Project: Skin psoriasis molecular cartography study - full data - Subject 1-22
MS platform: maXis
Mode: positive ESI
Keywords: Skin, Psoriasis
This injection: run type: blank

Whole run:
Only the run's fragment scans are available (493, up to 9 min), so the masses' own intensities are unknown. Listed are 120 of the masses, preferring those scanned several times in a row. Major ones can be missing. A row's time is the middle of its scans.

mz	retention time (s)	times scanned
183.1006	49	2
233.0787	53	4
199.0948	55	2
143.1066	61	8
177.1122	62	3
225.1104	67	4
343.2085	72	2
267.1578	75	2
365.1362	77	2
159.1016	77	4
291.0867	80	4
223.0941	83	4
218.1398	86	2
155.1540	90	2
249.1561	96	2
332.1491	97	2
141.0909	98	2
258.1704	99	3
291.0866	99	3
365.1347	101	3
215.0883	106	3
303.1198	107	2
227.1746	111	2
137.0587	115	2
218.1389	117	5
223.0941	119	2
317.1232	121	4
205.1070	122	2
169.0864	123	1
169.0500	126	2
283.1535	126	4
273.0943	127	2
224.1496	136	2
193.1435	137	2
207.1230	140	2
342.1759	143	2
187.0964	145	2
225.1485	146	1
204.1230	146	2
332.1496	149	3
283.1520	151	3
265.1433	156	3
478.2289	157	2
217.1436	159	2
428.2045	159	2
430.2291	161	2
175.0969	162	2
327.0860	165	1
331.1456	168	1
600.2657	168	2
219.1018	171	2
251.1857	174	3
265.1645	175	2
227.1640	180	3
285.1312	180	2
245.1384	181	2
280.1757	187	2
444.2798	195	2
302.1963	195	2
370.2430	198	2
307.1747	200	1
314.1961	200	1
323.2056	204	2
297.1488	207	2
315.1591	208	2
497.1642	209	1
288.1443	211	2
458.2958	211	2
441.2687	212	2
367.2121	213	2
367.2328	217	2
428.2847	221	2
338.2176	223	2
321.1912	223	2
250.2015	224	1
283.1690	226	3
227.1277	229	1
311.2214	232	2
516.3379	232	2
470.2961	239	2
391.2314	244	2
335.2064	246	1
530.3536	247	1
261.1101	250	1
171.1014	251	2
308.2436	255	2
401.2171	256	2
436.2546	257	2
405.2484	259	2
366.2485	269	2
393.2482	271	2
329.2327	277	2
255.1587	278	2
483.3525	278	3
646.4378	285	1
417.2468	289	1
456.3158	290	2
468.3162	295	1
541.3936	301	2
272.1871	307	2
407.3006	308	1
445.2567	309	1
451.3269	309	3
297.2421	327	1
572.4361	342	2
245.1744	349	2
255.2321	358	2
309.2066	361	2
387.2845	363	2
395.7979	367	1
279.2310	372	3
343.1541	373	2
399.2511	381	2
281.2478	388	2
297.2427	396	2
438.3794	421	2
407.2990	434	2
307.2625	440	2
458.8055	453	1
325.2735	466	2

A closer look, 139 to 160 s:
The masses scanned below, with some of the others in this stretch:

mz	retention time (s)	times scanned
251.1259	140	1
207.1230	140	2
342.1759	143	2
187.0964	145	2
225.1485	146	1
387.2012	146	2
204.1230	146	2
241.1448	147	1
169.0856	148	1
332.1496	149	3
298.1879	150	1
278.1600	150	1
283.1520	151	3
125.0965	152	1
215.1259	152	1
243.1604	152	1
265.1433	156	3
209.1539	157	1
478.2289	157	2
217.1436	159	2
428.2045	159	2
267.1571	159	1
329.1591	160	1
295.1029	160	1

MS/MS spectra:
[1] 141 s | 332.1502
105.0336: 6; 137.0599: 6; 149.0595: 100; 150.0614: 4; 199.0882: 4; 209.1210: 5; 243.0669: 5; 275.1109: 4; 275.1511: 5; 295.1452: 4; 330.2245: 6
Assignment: Ion formula probably C18H22NO5+. (p = 0.80).
Peak formulas, by exact mass: 105.0336: C7H5O+; 137.0599: C8H9O2+; 149.0595: C9H9O2+

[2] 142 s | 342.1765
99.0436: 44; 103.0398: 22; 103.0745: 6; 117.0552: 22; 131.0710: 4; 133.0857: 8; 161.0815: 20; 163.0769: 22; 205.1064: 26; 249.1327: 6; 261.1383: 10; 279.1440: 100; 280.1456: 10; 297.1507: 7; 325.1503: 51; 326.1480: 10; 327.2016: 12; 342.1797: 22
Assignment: Ion C13H28NO9+, likely [M+NH4]+ of C13H24O9; structure open. (p = 0.81).
Peak formulas, by exact mass: 99.0436: C5H7O2+; 103.0398: C4H7O3+; 103.0745: C5H11O2+; 117.0552: C5H9O3+; 131.0710: C6H11O3+; 133.0857: C6H13O3+; 161.0815: C7H13O4+; 205.1064: C9H17O5+; 249.1327: C11H21O6+ (loss of C2H7NO3); 279.1440: C12H23O7+ (loss of CH5NO2); 325.1503: C13H25O9+ (loss of NH3)

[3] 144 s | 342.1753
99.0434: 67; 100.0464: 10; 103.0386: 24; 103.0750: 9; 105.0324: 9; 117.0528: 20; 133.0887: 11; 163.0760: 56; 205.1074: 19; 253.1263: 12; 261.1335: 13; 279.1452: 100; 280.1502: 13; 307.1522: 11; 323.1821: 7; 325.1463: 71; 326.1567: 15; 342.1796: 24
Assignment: Ion formula probably C13H28NO9+. (p = 0.82).
Peak formulas, by exact mass: 99.0434: C5H7O2+; 103.0386: C4H7O3+; 103.0750: C5H11O2+; 105.0324: C7H5O+; 163.0760: C10H11O2+; 205.1074: C9H17O5+; 253.1263: C10H21O7+ (loss of C3H7NO2); 261.1335: C12H21O6+; 279.1452: C12H23O7+ (loss of CH5NO2)

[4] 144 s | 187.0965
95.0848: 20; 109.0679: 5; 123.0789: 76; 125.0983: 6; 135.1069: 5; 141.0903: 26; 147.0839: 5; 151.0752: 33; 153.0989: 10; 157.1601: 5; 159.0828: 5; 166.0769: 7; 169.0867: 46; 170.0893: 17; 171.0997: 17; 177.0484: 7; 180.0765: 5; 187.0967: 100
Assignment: Ion C9H15O4+, likely [M+H]+ of C9H14O4; structure open. A better scan would help confirm this. (p = 0.76).
Peak formulas, by exact mass: 95.0848: C7H11+ (loss of C2H4O4); 141.0903: C8H13O2+ (loss of CH2O2); 151.0752: C9H11O2+ (loss of 2 H2O); 169.0867: C9H13O3+ (loss of H2O); 187.0967: C9H15O4+ (precursor)

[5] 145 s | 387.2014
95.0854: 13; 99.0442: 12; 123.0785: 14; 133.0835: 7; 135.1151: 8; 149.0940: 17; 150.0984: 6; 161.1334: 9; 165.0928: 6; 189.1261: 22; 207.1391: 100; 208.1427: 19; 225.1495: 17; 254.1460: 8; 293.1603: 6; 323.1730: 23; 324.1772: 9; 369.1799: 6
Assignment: Ion C19H31O8+, likely [M+H]+ of C19H30O8; structure open. (p = 0.91). Class: Fatty Acyls.
Peak formulas, by exact mass: 95.0854: C7H11+; 99.0442: C5H7O2+; 161.1334: C12H17+; 189.1261: C13H17O+; 207.1391: C13H19O2+; 225.1495: C13H21O3+; 293.1603: C13H25O7+ (loss of C6H6O)

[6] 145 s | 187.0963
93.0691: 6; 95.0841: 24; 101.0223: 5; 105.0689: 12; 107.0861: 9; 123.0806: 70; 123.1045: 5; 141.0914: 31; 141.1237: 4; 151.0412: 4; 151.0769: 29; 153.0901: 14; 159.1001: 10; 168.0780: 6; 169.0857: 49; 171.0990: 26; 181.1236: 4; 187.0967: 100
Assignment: Ion C9H15O4+, likely [M+H]+ of C9H14O4; structure open. (p = 0.89).
Peak formulas, by exact mass: 93.0691: C7H9+ (loss of C2H6O4); 101.0223: C4H5O3+ (loss of C5H10O); 105.0689: C8H9+; 107.0861: C8H11+ (loss of CH4O4); 123.0806: C8H11O+ (loss of CH2O2 + H2O); 141.0914: C8H13O2+ (loss of CH2O2); 169.0857: C9H13O3+ (loss of H2O); 187.0967: C9H15O4+ (precursor)

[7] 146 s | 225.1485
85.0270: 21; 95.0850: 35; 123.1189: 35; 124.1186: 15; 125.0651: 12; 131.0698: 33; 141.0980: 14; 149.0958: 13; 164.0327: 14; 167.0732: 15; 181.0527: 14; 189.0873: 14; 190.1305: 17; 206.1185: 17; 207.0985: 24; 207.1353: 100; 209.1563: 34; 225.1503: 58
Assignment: Composition C13H21O3+; not identified further.

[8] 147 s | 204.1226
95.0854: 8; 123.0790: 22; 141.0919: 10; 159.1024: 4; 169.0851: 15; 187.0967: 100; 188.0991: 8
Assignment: Elutes with scan 4, and the two masses fit one molecule, C9H14O4, as [M+H]+ there and [M+NH4]+ here. That would make the ion C9H18NO4+.
Peak formulas, by exact mass: 95.0854: C7H11+; 141.0919: C8H13O2+ (loss of CH5NO2); 159.1024: C8H15O3+ (loss of CH3NO); 169.0851: C9H13O3+ (loss of H2O + NH3); 187.0967: C9H15O4+ (loss of NH3)

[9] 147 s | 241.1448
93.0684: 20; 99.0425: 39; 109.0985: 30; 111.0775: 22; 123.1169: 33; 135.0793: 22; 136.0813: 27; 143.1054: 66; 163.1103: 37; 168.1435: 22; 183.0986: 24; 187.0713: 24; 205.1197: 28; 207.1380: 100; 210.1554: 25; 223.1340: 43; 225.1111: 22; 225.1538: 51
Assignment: Neutral losses: H2O to 223.1340. Low-mass fragments fit 123.1169 C9H15+. No formula scored well. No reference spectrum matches.

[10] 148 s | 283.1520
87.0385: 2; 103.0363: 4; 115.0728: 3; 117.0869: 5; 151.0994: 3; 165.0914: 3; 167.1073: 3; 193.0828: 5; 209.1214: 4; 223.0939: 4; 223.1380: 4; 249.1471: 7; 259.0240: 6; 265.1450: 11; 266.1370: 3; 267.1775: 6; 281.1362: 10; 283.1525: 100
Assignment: Ion formula probably C15H23O5+. A better scan would help confirm this.

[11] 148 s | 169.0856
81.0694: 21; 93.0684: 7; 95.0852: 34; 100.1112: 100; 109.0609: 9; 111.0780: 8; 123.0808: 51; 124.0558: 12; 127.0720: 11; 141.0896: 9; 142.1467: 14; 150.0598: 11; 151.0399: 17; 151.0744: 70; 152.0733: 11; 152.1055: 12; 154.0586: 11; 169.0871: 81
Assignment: Comes out with scan 4, and the two masses fit one molecule, C9H14O4, as [M+H]+ there and [M+H-H2O]+ here. That would make the ion C9H13O3+.

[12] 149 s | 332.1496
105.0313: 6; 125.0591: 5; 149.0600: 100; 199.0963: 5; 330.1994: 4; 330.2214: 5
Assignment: Composition C18H22NO5+; not identified further. (p = 0.96).
Peak formulas, by exact mass: 125.0591: C7H9O2+; 149.0600: C9H9O2+; 199.0963: C10H15O4+

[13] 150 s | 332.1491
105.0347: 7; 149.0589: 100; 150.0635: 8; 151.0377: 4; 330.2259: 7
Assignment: Composition C18H22NO5+; not identified further. A better scan would help confirm this. (p = 0.94).
Peak formulas, by exact mass: 149.0589: C9H9O2+; 151.0377: C8H7O3+

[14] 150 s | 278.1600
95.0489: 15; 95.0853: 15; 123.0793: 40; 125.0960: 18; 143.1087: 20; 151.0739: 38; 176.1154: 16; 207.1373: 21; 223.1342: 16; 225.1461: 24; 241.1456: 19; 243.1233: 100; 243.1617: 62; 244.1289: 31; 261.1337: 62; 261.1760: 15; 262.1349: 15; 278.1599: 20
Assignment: Composition C12H24NO6+; not identified further. A better scan would help confirm this.

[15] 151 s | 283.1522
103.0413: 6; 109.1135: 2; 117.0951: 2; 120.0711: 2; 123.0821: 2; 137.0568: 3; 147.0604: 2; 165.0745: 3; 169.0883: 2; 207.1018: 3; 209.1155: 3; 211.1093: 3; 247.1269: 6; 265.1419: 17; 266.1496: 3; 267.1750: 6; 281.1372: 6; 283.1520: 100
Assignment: Ion formula probably C15H23O5+. A better scan would help confirm this.

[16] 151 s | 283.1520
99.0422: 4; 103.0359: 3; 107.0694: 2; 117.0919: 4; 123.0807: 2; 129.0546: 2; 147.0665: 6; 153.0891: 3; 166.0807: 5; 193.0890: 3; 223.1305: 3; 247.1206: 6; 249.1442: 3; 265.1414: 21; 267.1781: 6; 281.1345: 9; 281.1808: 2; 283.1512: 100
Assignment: Ion formula probably C15H23O5+. A better scan would help confirm this.

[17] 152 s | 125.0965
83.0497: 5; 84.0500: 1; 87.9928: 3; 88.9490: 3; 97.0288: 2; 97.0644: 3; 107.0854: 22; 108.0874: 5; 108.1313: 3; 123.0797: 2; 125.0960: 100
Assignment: Ion C8H13O+, likely [M+H]+ of C8H12O; structure open. (p = 0.83).
Peak formulas, by exact mass: 83.0497: C5H7O+ (loss of C3H6); 97.0644: C6H9O+ (loss of C2H4); 107.0854: C8H11+ (loss of H2O); 125.0960: C8H13O+ (precursor)
Ranked candidates for C8H12O [M+H]+: 3,6-dimethylcyclohex-3-en-1-one, CC1=CCC(C)C(=O)C1: 0.14; 6-Methyl-3,5-heptadien-2-one, CC(=O)C=CC=C(C)C: 0.14; 4,6-dimethylcyclohex-3-en-1-one, CC1=CCC(=O)C(C)C1: 0.05; 3,5,5-trimethyl-2-cyclopenten-1-one, CC1=CC(=O)C(C)(C)C1: 0.03; not listed: 0.64

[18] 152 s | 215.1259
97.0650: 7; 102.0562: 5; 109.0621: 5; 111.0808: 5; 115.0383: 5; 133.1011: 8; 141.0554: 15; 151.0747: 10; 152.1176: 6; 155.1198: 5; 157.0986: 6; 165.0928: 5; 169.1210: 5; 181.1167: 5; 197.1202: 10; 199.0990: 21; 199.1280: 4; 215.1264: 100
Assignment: Ion formula probably C11H19O4+. The call may need more than this one scan.

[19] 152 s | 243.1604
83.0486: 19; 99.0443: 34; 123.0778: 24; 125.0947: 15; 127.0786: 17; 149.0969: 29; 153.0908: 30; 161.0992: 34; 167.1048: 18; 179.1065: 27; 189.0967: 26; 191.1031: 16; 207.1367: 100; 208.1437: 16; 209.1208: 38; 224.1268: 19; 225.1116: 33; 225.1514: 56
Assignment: Ion formula probably C13H23O4+. A better scan would help confirm this.

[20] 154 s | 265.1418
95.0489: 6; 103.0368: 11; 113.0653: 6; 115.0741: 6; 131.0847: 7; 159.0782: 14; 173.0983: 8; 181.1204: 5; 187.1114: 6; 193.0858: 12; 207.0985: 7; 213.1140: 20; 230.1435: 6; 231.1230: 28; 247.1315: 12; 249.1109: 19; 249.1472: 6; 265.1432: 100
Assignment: Ion formula probably C15H21O4+.

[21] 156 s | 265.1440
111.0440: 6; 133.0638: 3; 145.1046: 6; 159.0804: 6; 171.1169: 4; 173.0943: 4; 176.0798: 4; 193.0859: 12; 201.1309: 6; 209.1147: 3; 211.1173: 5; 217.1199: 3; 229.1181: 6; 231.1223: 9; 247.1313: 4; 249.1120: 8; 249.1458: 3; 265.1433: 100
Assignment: Ion C15H21O4+, likely [M+H]+ of C15H20O4; structure open.

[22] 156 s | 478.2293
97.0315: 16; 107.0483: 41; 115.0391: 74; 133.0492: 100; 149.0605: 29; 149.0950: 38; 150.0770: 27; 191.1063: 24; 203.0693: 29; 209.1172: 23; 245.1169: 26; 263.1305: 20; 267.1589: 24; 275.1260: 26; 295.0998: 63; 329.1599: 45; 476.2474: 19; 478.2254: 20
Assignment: Composition C21H36NO11+; not identified further. (p = 1.00). Class: Fatty Acyls.
Peak formulas, by exact mass: 107.0483: C7H7O+; 115.0391: C5H7O3+; 133.0492: C5H9O4+; 149.0605: C9H9O2+; 149.0950: C10H13O+; 150.0770: C5H12NO4+; 191.1063: C12H15O2+; 203.0693: C12H11O3+; 209.1172: C12H17O3+; 245.1169: C15H17O3+; 267.1589: C15H23O4+; 295.0998: C11H19O9+; 329.1599: C16H25O7+; 478.2254: C21H36NO11+ (precursor)

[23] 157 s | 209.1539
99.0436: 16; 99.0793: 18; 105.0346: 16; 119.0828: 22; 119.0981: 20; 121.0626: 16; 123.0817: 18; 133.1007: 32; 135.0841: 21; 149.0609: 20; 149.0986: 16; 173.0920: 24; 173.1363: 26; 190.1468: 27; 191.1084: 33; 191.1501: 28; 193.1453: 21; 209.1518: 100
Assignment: Ion formula probably C13H21O2+. Much of the strong signal is not assigned to this ion.

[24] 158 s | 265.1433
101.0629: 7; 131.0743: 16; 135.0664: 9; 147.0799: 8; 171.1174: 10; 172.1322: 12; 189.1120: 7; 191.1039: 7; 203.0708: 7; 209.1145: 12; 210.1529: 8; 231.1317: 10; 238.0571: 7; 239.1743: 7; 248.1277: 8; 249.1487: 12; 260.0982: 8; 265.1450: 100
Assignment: Ion formula probably C15H21O4+.

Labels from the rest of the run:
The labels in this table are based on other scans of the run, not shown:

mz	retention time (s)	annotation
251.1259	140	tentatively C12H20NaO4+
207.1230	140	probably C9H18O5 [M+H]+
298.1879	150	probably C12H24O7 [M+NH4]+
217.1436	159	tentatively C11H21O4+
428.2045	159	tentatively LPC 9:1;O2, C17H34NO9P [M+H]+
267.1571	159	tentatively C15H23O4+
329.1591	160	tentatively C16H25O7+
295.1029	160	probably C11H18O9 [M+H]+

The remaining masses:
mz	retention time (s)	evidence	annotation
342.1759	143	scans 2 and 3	probably C13H24O9 [M+NH4]+
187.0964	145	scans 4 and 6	probably C9H14O4 [M+H]+
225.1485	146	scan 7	probably C13H21O3+
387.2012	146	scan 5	probably C19H30O8 [M+H]+
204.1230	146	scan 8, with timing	probably [M+NH4]+ of the molecule that gives 187.0964 (C9H14O4)
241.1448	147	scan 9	unassigned
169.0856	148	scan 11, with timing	probably [M+H-H2O]+ of the molecule that gives 187.0964 (C9H14O4)
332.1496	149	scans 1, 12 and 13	tentatively C18H22NO5+
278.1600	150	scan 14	probably C12H24NO6+
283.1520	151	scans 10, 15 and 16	tentatively C15H23O5+
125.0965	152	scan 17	probably C8H12O [M+H]+
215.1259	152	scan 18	tentatively C11H19O4+
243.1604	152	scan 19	tentatively C13H23O4+
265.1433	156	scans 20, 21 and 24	probably C15H20O4 [M+H]+
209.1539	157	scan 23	tentatively C13H21O2+ (the spectrum may be mixed)
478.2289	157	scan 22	C21H36NO11+

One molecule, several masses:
- At 145 s, 3 masses probably come from one molecule, C9H14O4: 187.0964 [M+H]+, 204.1230 [M+NH4]+ and 169.0856 [M+H-H2O]+.